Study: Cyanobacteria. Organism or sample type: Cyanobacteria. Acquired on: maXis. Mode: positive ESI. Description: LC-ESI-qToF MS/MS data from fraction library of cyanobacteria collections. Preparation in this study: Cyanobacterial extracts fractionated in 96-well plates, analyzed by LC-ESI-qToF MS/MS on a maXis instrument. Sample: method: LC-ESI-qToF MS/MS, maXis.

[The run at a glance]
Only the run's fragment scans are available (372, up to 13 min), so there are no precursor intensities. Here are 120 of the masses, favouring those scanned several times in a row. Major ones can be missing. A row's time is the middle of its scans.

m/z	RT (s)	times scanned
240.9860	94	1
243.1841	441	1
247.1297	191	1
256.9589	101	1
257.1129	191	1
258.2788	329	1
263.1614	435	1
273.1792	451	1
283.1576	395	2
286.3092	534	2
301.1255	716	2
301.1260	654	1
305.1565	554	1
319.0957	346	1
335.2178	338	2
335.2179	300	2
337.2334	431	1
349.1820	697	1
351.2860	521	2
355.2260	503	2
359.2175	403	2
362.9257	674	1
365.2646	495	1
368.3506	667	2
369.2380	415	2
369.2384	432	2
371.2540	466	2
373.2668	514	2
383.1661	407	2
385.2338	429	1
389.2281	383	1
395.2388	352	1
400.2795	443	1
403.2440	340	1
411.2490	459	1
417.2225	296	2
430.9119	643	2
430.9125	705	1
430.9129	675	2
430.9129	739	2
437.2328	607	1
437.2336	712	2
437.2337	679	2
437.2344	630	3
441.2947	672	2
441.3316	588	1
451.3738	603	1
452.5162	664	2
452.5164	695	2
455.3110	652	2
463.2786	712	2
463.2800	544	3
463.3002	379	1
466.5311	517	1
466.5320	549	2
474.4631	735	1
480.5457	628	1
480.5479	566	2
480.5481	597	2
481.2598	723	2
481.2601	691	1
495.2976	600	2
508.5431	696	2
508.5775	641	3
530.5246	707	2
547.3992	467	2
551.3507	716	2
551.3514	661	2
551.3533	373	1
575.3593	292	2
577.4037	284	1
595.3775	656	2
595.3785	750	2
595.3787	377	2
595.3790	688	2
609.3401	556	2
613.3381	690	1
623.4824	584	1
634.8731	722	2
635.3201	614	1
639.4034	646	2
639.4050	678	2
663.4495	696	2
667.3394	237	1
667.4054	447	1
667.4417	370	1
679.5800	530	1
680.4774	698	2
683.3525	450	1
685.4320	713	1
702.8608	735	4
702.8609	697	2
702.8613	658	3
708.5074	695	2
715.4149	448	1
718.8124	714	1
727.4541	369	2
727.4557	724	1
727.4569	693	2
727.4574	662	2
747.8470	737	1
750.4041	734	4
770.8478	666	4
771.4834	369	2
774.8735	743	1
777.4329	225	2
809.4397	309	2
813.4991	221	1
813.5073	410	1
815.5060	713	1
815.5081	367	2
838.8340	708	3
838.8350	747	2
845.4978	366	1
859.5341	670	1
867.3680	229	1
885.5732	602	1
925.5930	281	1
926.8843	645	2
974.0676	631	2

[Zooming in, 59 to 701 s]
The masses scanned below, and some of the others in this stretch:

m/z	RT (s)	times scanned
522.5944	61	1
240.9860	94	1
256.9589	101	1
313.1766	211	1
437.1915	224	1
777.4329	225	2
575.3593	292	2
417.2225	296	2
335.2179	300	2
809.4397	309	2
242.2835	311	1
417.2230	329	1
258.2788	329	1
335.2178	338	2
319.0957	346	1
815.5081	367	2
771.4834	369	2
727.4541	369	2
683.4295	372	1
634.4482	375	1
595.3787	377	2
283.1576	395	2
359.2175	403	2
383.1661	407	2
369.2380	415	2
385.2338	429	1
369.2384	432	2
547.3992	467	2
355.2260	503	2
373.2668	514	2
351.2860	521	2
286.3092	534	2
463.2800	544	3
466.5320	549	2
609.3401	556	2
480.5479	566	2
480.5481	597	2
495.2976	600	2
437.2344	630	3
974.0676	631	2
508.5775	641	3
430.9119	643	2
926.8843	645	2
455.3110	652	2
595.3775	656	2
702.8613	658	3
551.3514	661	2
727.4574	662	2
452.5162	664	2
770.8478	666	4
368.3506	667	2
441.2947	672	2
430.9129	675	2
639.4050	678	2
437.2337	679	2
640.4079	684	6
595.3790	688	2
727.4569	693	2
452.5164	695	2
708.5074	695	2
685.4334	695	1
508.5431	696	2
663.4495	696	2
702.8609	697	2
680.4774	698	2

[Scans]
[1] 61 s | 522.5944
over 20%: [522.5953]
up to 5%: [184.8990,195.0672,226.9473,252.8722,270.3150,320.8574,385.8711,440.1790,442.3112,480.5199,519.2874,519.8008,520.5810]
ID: Best ion formula, uncertain: C36H76N+. This scan alone may not settle the call.

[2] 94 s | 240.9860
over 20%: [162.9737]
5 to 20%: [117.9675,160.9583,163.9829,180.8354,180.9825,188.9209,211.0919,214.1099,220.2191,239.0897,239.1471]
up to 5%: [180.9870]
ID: Likely inorganic or metal-containing ion. This scan alone may not settle the call. Confidence 0.76.

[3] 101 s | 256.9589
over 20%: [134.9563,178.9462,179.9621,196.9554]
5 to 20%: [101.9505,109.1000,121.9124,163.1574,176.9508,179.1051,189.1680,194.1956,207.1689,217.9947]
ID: Likely inorganic or metal-containing ion. This scan alone may not settle the call. Confidence 0.75.

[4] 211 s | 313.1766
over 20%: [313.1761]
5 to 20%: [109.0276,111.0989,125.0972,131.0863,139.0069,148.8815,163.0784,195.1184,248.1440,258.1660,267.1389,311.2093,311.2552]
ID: Best ion formula, uncertain: C18H26NaO3+. This ion alone may not settle the call.

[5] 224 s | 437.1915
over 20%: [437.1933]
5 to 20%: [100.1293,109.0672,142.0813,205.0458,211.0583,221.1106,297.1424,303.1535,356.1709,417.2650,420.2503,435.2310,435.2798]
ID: Best ion formula, uncertain: C24H30NaO6+. This ion alone may not settle the call.

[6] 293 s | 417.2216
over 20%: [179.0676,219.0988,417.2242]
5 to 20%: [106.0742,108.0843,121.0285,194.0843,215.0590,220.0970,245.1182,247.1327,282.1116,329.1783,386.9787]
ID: Best ion formula, uncertain: C22H34NaO6+. This scan alone may not settle the call. Confidence 0.73.
Annotated peaks:
  m/z 417.2242 C22H34NaO6+ (precursor)
  m/z 329.1783 C20H25O4+
  m/z 245.1182 C15H17O3+
  m/z 219.0988 C11H16NaO3+
  m/z 179.0676 C8H12NaO3+
  m/z 121.0285 C7H5O2+

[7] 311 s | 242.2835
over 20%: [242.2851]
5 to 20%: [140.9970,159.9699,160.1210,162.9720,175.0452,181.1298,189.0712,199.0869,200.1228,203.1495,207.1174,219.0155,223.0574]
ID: Best ion formula, uncertain: C16H36N+. This scan alone may not settle the call.

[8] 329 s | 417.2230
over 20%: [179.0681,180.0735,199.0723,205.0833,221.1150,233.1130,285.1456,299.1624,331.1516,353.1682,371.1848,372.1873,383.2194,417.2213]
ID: Best ion formula, uncertain: C22H34NaO6+. This scan alone may not settle the call. Confidence 0.52.
Annotated peaks:
  m/z 417.2213 C22H34NaO6+ (precursor)
  m/z 371.1848 C20H28NaO5+ (loss of C2H6O)
  m/z 285.1456 C16H22NaO3+
  m/z 233.1130 C12H18NaO3+
  m/z 199.0723 C11H12NaO2+

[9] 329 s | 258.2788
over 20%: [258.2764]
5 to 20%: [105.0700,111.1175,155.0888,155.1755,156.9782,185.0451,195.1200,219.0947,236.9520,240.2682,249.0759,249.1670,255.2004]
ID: Best ion formula, uncertain: C16H36NO+. This scan alone may not settle the call.

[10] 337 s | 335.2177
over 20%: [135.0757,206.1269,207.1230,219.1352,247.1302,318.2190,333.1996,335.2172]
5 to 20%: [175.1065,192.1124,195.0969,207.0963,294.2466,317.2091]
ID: Best ion formula, uncertain: C18H32NaO4+. This scan alone may not settle the call. Confidence 0.73.
Annotated peaks:
  m/z 335.2172 C18H32NaO4+ (precursor)
  m/z 317.2091 C18H30NaO3+ (loss of H2O)
  m/z 247.1302 C13H20NaO3+ (loss of C5H12O)
  m/z 219.1352 C12H20NaO2+
  m/z 195.0969 C9H16NaO3+

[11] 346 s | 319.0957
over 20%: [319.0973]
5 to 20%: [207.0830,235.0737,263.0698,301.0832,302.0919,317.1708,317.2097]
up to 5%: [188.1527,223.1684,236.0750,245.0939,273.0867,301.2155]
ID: Best ion formula, uncertain: C20H15O4+.

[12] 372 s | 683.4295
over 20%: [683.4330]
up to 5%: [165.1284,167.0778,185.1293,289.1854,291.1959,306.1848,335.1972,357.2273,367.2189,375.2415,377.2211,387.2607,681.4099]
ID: Best ion formula, uncertain: C35H64NaO11+. This ion alone may not settle the call.

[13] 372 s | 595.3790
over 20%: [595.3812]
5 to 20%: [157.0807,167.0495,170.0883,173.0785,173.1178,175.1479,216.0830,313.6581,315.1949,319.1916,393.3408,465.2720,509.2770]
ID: Best ion formula, uncertain: C31H56NaO9+. This ion alone may not settle the call. Confidence 0.56.
Annotated peaks:
  m/z 595.3812 C31H56NaO9+ (precursor)
  m/z 509.2770 C25H42NaO9+ (loss of C6H14)
  m/z 393.3408 C25H45O3+
  m/z 175.1479 C13H19+
  m/z 173.1178 C9H17O3+
  m/z 173.0785 C6H14NaO4+
  m/z 167.0495 C12H7O+

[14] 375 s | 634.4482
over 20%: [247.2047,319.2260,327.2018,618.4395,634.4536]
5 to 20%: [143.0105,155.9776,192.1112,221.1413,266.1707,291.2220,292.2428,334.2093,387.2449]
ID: Best ion formula, uncertain: C33H64NO10+. This scan alone may not settle the call. Confidence 0.71.
Annotated peaks:
  m/z 634.4536 C33H64NO10+ (precursor)
  m/z 327.2018 C14H31O8+
  m/z 319.2260 C20H31O3+
  m/z 247.2047 C17H27O+

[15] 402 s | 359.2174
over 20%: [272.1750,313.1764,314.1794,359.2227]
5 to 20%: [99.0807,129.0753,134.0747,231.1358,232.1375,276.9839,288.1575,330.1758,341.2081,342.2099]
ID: Best ion formula, uncertain: C20H32NaO4+. This scan alone may not settle the call. Confidence 0.87.
Annotated peaks:
  m/z 359.2227 C20H32NaO4+ (precursor)
  m/z 341.2081 C20H30NaO3+ (loss of H2O)
  m/z 313.1764 C18H26NaO3+ (loss of C2H6O)
  m/z 99.0807 C6H11O+

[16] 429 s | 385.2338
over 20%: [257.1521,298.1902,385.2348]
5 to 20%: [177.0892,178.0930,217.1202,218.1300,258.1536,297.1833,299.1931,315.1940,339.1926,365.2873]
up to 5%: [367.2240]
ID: Best ion formula, uncertain: C22H34NaO4+. This scan alone may not settle the call. Confidence 0.52.
Annotated peaks:
  m/z 339.1926 C20H28NaO3+ (loss of C2H6O)

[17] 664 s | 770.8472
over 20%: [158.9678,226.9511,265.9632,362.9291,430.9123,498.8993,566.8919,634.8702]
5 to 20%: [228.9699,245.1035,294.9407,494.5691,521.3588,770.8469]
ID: Likely salt cluster ion. This scan alone may not settle the call. Confidence 0.82.

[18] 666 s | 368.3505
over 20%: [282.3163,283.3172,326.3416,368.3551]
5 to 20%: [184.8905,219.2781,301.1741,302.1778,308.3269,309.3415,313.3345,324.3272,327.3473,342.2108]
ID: Likely formula C23H45NO2 ([M+H]+, ion C23H46NO2+). Confidence 0.70.
Annotated peaks:
  m/z 368.3551 C23H46NO2+ (precursor)
  m/z 326.3416 C21H44NO+ (loss of C2H2O)
  m/z 324.3272 C21H42NO+ (loss of C2H4O)
  m/z 282.3163 C19H40N+ (loss of C4H6O2)

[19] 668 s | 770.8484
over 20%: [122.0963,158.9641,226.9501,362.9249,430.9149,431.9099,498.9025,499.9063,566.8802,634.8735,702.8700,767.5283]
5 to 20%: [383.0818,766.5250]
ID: Likely salt cluster ion. This scan alone may not settle the call. Confidence 0.88.

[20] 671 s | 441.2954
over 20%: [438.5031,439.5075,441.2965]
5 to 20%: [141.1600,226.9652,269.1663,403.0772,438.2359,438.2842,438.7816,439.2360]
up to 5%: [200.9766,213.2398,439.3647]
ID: Best ion formula, uncertain: C26H42NaO4+. This scan alone may not settle the call. Some main peaks are unassigned, so the spectrum may be mixed.

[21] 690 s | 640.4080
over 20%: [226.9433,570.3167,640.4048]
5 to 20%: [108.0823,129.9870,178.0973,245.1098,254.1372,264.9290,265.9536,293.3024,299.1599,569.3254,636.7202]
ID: Best ion formula, uncertain: C33H60NaO10+. The selected precursor is its M+1 isotope peak.

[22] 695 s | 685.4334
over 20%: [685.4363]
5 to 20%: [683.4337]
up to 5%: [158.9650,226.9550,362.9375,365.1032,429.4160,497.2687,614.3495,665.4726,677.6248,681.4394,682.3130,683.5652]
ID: Best ion formula, uncertain: C42H63NaO4P+. This ion alone may not settle the call.

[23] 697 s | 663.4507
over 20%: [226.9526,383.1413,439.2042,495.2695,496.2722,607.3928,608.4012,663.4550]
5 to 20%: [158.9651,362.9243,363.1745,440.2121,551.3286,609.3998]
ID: Likely formula C42H63O4P ([M+H]+, ion C42H64O4P+). Confidence 0.72.
Annotated peaks:
  m/z 663.4550 C42H64O4P+ (precursor)
  m/z 607.3928 C38H56O4P+ (loss of C4H8)
  m/z 551.3286 C34H48O4P+
  m/z 495.2695 C30H40O4P+
  m/z 439.2042 C26H32O4P+
  m/z 383.1413 C22H24O4P+
Chance of each structure for C42H63O4P [M+H]+:
  Tris(2,4-di-tert-butylphenyl)phosphate, CC(C)(C)c1ccc(OP(=O)(Oc2ccc(C(C)(C)C)cc2C(C)(C)C)Oc2ccc(C(C)(C)C)cc2C(C)(C)C)c(C(C)(C)C)c1, p=0.31
  CC(C)(C)c1cc(OP(=O)(Oc2ccc(C(C)(C)C)cc2C(C)(C)C)Oc2ccc(C(C)(C)C)cc2C(C)(C)C)cc(C(C)(C)C)c1, p=0.05
  tris(2,6-ditert-butylphenyl) phosphate, CC(C)(C)c1cccc(C(C)(C)C)c1OP(=O)(Oc1c(C(C)(C)C)cccc1C(C)(C)C)Oc1c(C(C)(C)C)cccc1C(C)(C)C, p=0.04
  none of these, p=0.60

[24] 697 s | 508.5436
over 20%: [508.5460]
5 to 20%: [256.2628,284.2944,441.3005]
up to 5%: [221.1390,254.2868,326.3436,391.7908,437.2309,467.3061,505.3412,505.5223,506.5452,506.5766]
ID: Best ion formula, uncertain: C34H70NO+. This scan alone may not settle the call.

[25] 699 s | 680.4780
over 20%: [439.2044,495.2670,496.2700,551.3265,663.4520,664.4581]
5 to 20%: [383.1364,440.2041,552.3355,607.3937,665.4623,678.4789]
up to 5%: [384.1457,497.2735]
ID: Comes out with scan 23, and the two masses fit one molecule, C42H63O4P, as [M+H]+ there and [M+NH4]+ here. [M+NH4]+ of C42H63O4P, probably Tris(2,4-di-tert-butylphenyl)phosphate, CC(C)(C)c1ccc(OP(=O)(Oc2ccc(C(C)(C)C)cc2C(C)(C)C)Oc2ccc(C(C)(C)C)cc2C(C)(C)C)c(C(C)(C)C)c1. Confidence 0.78. Class: Organic phosphoric acids and derivatives.
Annotated peaks:
  m/z 663.4520 C42H64O4P+ (loss of NH3)
  m/z 607.3937 C38H56O4P+ (loss of C4H11N)
  m/z 551.3265 C34H48O4P+
  m/z 495.2670 C30H40O4P+
  m/z 439.2044 C26H32O4P+
  m/z 383.1364 C22H24O4P+
Chance of each structure for C42H63O4P [M+NH4]+:
  Tris(2,4-di-tert-butylphenyl)phosphate, CC(C)(C)c1ccc(OP(=O)(Oc2ccc(C(C)(C)C)cc2C(C)(C)C)Oc2ccc(C(C)(C)C)cc2C(C)(C)C)c(C(C)(C)C)c1, p=0.78
  none of these, p=0.22

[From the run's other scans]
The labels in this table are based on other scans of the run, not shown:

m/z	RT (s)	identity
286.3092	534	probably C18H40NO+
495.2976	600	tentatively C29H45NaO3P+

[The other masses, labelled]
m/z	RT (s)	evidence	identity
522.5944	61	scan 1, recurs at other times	tentatively C36H76N+ (perhaps background, or a peak's tail)
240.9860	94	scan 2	probably an inorganic or metal-containing ion
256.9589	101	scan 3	probably an inorganic or metal-containing ion
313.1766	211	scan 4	tentatively C18H26NaO3+
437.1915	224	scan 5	tentatively C24H30NaO6+
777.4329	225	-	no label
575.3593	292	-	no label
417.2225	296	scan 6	tentatively C22H34NaO6+
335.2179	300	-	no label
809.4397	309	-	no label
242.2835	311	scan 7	tentatively C16H36N+
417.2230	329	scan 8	tentatively C22H34NaO6+
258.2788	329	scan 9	tentatively C16H36NO+
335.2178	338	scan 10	tentatively C18H32NaO4+
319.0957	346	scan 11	tentatively C20H15O4+
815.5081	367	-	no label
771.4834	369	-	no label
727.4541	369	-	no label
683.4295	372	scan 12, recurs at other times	tentatively C35H64NaO11+ (perhaps background, or a peak's tail)
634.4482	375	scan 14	tentatively C33H64NO10+
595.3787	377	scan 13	tentatively C31H56NaO9+, in a PEG-type series, so probably a contaminant
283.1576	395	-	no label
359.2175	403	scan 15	tentatively C20H32NaO4+
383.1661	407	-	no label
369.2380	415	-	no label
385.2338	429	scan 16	tentatively C22H34NaO4+
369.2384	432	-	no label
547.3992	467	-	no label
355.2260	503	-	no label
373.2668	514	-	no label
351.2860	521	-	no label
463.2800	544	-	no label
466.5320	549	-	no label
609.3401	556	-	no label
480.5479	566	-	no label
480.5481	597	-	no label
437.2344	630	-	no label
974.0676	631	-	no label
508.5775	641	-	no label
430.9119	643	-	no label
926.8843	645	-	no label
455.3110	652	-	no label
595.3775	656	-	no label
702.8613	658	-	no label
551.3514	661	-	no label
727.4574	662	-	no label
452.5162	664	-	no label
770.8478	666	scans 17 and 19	probably a salt cluster ion
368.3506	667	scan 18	probably C23H45NO2 [M+H]+
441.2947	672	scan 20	tentatively C26H42NaO4+ (the spectrum may be mixed)
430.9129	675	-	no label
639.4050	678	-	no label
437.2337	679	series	likely a PEG-type polymer or detergent, in a series 44.026 Da apart in neutral mass
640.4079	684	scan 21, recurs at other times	perhaps an isotope peak of C33H60NaO10+ (perhaps background, or a peak's tail)
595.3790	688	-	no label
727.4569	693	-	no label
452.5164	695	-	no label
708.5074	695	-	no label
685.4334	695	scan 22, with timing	probably [M+Na]+ of the molecule that gives 680.4774 (likely Tris(2,4-di-tert-butylphenyl)phosphate), usually a lab contaminant
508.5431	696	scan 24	tentatively C34H70NO+
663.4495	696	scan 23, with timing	probably [M+H]+ of the molecule that gives 680.4774 (likely Tris(2,4-di-tert-butylphenyl)phosphate), usually a lab contaminant
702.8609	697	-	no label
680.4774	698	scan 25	likely Tris(2,4-di-tert-butylphenyl)phosphate, C42H63O4P [M+NH4]+, usually a lab contaminant

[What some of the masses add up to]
- At 698 s, 3 masses probably come from one molecule, likely Tris(2,4-di-tert-butylphenyl)phosphate (C42H63O4P), usually a lab contaminant: 680.4774 [M+NH4]+, 663.4495 [M+H]+ and 685.4334 [M+Na]+.